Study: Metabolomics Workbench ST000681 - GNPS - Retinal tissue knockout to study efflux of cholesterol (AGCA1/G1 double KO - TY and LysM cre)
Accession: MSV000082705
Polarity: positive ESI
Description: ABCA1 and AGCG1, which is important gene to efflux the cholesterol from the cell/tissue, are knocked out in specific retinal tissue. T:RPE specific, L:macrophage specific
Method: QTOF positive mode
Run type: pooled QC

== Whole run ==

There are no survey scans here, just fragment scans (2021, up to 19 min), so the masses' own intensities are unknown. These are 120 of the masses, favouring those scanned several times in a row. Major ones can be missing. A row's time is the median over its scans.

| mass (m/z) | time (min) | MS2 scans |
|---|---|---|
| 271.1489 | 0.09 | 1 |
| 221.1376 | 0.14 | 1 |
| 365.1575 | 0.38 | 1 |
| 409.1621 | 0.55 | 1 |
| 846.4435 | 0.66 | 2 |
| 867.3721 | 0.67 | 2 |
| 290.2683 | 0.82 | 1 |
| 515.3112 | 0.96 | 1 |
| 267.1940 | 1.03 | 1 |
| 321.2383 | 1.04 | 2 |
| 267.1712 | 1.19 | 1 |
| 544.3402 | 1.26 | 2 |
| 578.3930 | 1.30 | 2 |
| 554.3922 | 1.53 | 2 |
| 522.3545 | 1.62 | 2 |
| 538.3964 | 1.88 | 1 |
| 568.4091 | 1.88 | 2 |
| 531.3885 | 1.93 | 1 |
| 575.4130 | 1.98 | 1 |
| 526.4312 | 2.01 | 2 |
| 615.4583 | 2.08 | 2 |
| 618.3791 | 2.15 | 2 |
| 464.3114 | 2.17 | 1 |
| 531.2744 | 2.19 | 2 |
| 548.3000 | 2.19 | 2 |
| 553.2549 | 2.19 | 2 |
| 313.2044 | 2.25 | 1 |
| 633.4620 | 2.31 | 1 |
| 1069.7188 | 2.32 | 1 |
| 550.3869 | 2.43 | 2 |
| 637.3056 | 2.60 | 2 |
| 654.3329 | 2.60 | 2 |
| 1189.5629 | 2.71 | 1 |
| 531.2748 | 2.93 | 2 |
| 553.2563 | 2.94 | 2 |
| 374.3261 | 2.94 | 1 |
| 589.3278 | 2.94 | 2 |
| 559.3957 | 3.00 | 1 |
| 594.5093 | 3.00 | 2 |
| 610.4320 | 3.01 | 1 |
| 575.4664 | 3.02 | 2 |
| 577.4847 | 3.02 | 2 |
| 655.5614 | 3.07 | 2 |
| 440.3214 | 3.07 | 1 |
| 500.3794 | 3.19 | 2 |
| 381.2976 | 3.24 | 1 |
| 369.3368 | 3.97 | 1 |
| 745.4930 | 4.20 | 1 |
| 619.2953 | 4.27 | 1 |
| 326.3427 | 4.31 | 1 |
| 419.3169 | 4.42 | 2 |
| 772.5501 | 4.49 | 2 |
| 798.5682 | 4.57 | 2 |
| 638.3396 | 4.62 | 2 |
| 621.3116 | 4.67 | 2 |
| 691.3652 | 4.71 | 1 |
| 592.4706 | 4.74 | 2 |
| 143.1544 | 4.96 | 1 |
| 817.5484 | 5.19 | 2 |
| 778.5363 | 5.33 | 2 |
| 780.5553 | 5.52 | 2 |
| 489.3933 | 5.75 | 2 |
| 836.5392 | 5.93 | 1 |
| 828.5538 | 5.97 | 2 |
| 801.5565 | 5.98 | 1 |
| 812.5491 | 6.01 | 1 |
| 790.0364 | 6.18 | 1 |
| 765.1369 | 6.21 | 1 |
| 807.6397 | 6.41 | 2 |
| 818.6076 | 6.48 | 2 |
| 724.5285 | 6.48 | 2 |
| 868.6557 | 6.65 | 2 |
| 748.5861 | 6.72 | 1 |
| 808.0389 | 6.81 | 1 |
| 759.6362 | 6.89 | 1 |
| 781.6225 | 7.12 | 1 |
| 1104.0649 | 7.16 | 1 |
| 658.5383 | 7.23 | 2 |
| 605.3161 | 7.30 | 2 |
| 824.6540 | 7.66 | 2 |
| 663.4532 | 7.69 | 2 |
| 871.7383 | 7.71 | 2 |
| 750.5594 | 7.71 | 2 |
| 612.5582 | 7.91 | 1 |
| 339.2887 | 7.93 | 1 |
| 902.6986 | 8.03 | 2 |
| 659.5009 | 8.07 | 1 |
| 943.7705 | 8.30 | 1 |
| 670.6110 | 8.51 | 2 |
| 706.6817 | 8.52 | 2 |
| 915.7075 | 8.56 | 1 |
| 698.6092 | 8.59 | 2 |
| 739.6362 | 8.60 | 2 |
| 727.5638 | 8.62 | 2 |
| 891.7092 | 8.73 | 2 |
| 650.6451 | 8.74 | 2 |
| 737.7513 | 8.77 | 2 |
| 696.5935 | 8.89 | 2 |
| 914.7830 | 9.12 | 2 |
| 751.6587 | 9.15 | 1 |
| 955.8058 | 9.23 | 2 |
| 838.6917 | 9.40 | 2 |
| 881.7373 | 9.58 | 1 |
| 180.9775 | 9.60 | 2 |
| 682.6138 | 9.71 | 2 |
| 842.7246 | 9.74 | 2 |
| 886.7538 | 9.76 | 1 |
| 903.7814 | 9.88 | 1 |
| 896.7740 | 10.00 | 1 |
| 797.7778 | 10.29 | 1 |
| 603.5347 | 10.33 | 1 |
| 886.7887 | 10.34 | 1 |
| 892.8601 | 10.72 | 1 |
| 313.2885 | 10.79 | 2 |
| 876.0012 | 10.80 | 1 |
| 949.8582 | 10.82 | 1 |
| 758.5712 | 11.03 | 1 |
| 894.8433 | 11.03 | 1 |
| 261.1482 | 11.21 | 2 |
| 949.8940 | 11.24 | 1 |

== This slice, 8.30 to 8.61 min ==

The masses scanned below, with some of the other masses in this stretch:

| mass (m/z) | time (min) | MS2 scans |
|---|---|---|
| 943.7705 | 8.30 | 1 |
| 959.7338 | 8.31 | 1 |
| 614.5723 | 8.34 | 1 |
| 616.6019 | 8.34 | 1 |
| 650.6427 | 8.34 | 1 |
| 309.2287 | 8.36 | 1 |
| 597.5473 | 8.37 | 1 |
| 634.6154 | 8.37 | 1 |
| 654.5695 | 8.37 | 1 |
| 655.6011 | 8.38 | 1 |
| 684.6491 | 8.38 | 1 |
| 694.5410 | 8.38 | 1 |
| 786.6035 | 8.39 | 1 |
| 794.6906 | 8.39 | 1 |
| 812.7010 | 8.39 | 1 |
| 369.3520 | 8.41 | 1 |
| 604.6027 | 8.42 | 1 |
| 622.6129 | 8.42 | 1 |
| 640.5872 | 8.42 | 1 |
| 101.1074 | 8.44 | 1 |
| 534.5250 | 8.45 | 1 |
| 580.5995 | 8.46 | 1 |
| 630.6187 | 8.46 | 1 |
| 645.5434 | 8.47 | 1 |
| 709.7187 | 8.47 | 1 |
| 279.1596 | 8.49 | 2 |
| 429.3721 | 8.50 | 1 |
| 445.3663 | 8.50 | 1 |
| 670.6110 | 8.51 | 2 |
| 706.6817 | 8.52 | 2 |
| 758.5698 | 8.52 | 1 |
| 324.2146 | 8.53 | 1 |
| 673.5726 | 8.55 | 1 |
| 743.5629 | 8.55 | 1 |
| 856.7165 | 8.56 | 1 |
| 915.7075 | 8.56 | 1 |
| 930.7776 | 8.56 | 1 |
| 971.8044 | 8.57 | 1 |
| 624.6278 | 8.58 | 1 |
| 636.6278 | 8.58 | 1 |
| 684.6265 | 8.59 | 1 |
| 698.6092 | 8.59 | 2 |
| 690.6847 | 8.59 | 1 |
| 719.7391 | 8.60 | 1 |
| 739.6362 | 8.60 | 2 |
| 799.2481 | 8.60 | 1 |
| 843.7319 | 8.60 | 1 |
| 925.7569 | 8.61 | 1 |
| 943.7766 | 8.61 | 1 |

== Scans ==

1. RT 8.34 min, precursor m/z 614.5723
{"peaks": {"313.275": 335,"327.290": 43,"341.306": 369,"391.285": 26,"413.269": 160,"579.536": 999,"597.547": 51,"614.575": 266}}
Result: diacylglycerol; DG 16:0_18:0; C37H72O5; [M+NH4]+. The spectrum gives chain length, not branching or attachment site.
Assigned peaks:
614.575 precursor
597.547 C37H73O5+
579.536 C37H71O4+
341.306 C21H41O3+
327.290 C20H39O3+
313.275 C19H37O3+

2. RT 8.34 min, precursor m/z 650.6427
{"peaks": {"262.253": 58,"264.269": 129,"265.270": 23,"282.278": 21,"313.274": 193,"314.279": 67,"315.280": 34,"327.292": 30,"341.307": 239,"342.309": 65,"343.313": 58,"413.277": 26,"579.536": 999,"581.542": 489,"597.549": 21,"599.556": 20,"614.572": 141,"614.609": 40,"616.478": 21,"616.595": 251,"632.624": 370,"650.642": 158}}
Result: Tentative composition C42H84NO3+. Some main peaks are unassigned, so the spectrum may be mixed.

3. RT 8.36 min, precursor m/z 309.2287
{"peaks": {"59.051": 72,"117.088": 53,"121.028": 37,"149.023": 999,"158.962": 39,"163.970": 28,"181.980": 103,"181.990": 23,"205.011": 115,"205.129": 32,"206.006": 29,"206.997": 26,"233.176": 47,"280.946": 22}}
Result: Tentative composition C15H33O6+. This spectrum alone may not be enough to confirm it.

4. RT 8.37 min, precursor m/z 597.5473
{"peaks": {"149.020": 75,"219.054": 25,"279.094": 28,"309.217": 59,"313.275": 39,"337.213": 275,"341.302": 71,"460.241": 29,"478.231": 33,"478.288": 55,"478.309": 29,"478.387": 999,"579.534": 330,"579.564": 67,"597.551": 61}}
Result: Appears at about the same time as scan 1, and the two masses fit one molecule, C37H72O5, as [M+NH4]+ there and [M+H]+ here. That would make the ion C37H73O5+.

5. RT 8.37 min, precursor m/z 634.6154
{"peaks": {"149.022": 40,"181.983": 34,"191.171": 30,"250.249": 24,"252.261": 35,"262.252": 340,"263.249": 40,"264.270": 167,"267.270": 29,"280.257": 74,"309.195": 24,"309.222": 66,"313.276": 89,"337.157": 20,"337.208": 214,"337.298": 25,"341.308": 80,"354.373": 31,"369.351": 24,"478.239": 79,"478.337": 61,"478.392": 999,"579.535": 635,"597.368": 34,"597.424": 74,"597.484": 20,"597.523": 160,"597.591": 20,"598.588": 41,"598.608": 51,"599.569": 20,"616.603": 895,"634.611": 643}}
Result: Tentative composition C41H80NO3+.

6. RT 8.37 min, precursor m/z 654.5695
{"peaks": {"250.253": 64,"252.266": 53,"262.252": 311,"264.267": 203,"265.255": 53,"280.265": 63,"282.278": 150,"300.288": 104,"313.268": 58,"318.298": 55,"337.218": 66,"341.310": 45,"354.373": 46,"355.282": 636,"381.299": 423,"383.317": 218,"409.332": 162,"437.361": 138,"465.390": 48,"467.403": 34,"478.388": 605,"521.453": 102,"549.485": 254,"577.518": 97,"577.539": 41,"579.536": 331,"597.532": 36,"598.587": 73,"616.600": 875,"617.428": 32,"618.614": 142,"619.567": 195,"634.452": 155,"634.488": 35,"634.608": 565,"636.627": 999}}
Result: Tentative composition C39H76NO6+.

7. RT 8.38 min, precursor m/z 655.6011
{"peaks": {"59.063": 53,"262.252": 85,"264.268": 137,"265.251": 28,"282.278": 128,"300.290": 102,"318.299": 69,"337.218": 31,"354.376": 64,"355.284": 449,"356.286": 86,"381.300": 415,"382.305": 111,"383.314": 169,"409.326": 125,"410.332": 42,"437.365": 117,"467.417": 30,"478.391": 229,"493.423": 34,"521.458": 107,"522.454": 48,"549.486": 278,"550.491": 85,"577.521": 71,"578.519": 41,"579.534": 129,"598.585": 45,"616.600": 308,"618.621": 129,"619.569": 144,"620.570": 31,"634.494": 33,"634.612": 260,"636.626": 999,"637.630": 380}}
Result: The ion is C39H79N2O5+. Another ion of the same compound would help confirm this.

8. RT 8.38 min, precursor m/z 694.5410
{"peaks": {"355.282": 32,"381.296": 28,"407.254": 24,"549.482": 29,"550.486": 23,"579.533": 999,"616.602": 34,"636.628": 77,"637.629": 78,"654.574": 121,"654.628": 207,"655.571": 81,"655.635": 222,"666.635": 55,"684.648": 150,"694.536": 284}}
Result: Tentative composition C37H77NO8P+.

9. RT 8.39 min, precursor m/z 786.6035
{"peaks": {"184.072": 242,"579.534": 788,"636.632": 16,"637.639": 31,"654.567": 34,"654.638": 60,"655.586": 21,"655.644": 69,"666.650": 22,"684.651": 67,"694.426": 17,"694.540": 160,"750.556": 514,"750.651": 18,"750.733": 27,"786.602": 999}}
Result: Tentative composition C44H85NO8P+.
Assigned peaks:
786.602 precursor
694.540 C37H77NO8P+
654.638 C41H84NO4+
579.534 C37H71O4+
184.072 C5H15NO4P+

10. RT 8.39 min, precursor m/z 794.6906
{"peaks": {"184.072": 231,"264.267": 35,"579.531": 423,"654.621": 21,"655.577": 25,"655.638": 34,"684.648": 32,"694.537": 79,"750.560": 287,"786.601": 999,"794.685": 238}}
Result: Tentative composition C48H92NO7+. Another ion of the same compound would help confirm this. Some main peaks are unassigned, so the spectrum may be mixed.

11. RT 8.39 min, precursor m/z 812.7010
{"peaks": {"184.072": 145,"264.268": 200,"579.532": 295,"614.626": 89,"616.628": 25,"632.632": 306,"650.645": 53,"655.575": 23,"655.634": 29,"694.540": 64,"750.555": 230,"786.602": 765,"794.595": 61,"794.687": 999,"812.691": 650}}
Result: Probably HexCer 42:1;O2, C48H93NO8, as [M+H]+.
Assigned peaks:
812.691 precursor
794.687 C48H92NO7+
650.645 C42H84NO3+
632.632 C42H82NO2+
614.626 C42H80NO+
579.532 C37H71O4+
264.268 C18H34N+

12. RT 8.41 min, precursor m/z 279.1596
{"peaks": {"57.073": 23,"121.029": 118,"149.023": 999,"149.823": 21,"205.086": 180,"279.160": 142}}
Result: Ion C16H23O4+, likely [M+H]+ of C16H22O4; structure open. Class: Benzene and substituted derivatives.
Assigned peaks:
279.160 precursor
205.086 C12H13O3+
149.023 C8H5O3+
121.029 C7H5O2+
Possible structures for C16H22O4 [M+H]+ (probability):
Octyl hydrogen phthalate, CCCCCCCCOC(=O)c1ccccc1C(=O)O, p=46%
Dibutyl phthalate, CCCCOC(=O)c1ccccc1C(=O)OCCCC, p=12%
Diisobutyl phthalate, CC(C)COC(=O)c1ccccc1C(=O)OCC(C)C, p=3%
something else, p=39%

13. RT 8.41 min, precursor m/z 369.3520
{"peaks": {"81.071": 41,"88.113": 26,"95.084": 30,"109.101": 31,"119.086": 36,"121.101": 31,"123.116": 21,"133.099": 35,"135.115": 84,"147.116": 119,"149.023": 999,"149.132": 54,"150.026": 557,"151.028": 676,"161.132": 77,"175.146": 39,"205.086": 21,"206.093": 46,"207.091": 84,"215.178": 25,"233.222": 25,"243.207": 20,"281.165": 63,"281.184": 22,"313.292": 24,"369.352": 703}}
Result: Tentative composition C27H45+. A better scan would help confirm this. Some main peaks are unassigned, so the spectrum may be mixed.

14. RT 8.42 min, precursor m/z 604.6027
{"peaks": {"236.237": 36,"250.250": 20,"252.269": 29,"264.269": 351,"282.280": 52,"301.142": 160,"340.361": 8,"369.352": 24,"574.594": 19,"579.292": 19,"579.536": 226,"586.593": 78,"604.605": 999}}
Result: The ion is C40H78NO2+.
Assigned peaks:
604.605 precursor
586.593 C40H76NO+
574.594 C39H76NO+
282.280 C18H36NO+
264.269 C18H34N+
252.269 C17H34N+
236.237 C16H30N+

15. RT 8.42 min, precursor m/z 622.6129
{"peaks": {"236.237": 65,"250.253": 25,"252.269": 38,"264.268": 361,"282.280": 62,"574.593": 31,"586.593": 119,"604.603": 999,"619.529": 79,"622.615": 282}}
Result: Cer 18:1;O2/22:0, C40H79NO3, [M+H]+; ceramide by its class-specific fragments. Double-bond positions are not determined.
Assigned peaks:
622.615 precursor
604.603 C40H78NO2+
586.593 C40H76NO+
282.280 C18H36NO+
264.268 C18H34N+
236.237 C16H30N+

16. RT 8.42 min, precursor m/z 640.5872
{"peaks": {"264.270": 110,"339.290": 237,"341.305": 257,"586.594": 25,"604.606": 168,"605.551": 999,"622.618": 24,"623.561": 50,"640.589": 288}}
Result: Lipid: DG 18:0_18:1 (C39H74O5, [M+NH4]+). Chain lengths come from the fragments; sn-positions and double-bond positions are open.
Assigned peaks:
640.589 precursor
623.561 C39H75O5+
605.551 C39H73O4+
341.305 C21H41O3+
339.290 C21H39O3+
264.270 C18H34N+

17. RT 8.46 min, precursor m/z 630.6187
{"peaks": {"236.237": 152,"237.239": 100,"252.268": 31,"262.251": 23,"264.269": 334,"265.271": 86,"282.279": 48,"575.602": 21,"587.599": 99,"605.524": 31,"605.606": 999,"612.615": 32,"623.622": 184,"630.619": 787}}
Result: The ion is C42H80NO2+. Class: Sphingolipids.
Assigned peaks:
630.619 precursor
282.279 C18H36NO+
264.269 C18H34N+
236.237 C16H30N+

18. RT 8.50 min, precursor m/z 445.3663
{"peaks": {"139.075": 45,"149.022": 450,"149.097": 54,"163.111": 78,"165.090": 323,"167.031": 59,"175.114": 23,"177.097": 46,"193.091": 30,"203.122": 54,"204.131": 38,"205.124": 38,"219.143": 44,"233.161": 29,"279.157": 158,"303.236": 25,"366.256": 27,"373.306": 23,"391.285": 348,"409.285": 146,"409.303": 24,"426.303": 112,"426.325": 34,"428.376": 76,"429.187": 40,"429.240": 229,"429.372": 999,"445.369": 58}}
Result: Tentative composition C29H49O3+. This spectrum alone may not be enough to confirm it.

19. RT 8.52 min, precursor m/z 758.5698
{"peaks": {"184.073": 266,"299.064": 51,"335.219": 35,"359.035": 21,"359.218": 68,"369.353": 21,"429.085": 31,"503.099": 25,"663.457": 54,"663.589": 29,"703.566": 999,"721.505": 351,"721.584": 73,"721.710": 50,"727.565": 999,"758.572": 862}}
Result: Tentative composition C42H81NO8P+.

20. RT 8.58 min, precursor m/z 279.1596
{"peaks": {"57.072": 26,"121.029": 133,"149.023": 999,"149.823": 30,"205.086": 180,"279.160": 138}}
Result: Ion C16H23O4+, likely [M+H]+ of C16H22O4; structure open. Class: Benzene and substituted derivatives.
Assigned peaks:
279.160 precursor
205.086 C12H13O3+
149.023 C8H5O3+
121.029 C7H5O2+

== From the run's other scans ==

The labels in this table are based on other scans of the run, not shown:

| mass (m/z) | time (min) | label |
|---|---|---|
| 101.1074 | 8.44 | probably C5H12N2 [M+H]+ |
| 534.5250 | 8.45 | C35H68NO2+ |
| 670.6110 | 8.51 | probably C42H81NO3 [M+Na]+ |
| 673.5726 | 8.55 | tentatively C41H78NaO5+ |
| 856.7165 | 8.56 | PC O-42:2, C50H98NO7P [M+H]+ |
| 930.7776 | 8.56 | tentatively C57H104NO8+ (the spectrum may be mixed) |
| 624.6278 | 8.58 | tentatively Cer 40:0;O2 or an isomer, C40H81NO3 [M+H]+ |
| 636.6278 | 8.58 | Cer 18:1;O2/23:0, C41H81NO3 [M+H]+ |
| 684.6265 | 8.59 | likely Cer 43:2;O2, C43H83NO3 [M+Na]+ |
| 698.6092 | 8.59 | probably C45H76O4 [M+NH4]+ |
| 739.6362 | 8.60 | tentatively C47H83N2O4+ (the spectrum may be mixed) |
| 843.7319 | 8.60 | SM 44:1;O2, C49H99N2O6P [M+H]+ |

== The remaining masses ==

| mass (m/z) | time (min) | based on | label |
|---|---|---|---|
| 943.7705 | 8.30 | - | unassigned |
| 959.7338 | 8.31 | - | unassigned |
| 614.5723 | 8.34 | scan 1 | DG 16:0_18:0, C37H72O5 [M+NH4]+ |
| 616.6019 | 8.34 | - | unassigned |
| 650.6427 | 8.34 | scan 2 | tentatively C42H84NO3+ (the spectrum may be mixed) |
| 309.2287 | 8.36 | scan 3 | tentatively C15H33O6+ |
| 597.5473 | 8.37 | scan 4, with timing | probably [M+H]+ of the molecule that gives 614.5723 (DG 16:0_18:0) |
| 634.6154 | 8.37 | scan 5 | tentatively C41H80NO3+ |
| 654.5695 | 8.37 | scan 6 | tentatively C39H76NO6+ |
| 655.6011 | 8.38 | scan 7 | probably C39H79N2O5+ |
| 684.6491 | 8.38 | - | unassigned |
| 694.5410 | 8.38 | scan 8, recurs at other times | tentatively C37H77NO8P+ (perhaps background, or a peak's tail) |
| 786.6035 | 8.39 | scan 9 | tentatively C44H85NO8P+ |
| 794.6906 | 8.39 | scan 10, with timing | probably [M+H-H2O]+ of the molecule that gives 812.7010 (likely HexCer 42:1;O2) |
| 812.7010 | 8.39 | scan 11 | likely HexCer 42:1;O2, C48H93NO8 [M+H]+ |
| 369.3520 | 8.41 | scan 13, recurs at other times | tentatively C27H45+ (the spectrum may be mixed) (perhaps background, or a peak's tail) |
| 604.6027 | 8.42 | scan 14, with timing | probably [M+H-H2O]+ of the molecule that gives 622.6129 (Cer 18:1;O2/22:0) |
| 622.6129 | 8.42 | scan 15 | Cer 18:1;O2/22:0, C40H79NO3 [M+H]+ |
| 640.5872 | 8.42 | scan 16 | DG 18:0_18:1, C39H74O5 [M+NH4]+ |
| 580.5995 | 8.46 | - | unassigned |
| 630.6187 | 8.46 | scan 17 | C42H80NO2+ |
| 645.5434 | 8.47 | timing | probably [M+Na]+ of the molecule that gives 640.5872 (DG 18:0_18:1) |
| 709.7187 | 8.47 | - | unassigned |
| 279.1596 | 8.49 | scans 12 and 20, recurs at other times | probably C16H22O4 [M+H]+ (perhaps background, or a peak's tail) |
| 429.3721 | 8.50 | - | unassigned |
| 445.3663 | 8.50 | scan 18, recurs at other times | tentatively C29H49O3+ (perhaps background, or a peak's tail) |
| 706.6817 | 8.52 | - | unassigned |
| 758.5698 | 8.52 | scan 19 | tentatively C42H81NO8P+ |
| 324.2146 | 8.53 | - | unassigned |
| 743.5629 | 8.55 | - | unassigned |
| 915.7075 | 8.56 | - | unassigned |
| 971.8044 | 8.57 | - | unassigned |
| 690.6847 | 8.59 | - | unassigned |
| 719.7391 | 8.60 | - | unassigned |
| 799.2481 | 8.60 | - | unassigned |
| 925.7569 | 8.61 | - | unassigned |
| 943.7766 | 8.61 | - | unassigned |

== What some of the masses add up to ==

- At 8.34 min, 2 masses probably come from one molecule, DG 16:0_18:0 (C37H72O5): 614.5723 [M+NH4]+ and 597.5473 [M+H]+.
- At 8.39 min, 2 masses probably come from one molecule, likely HexCer 42:1;O2 (C48H93NO8): 812.7010 [M+H]+ and 794.6906 [M+H-H2O]+.
- At 8.42 min, 2 masses probably come from one molecule, Cer 18:1;O2/22:0 (C40H79NO3): 622.6129 [M+H]+ and 604.6027 [M+H-H2O]+.
- At 8.42 min, 2 masses probably come from one molecule, DG 18:0_18:1 (C39H74O5): 640.5872 [M+NH4]+ and 645.5434 [M+Na]+.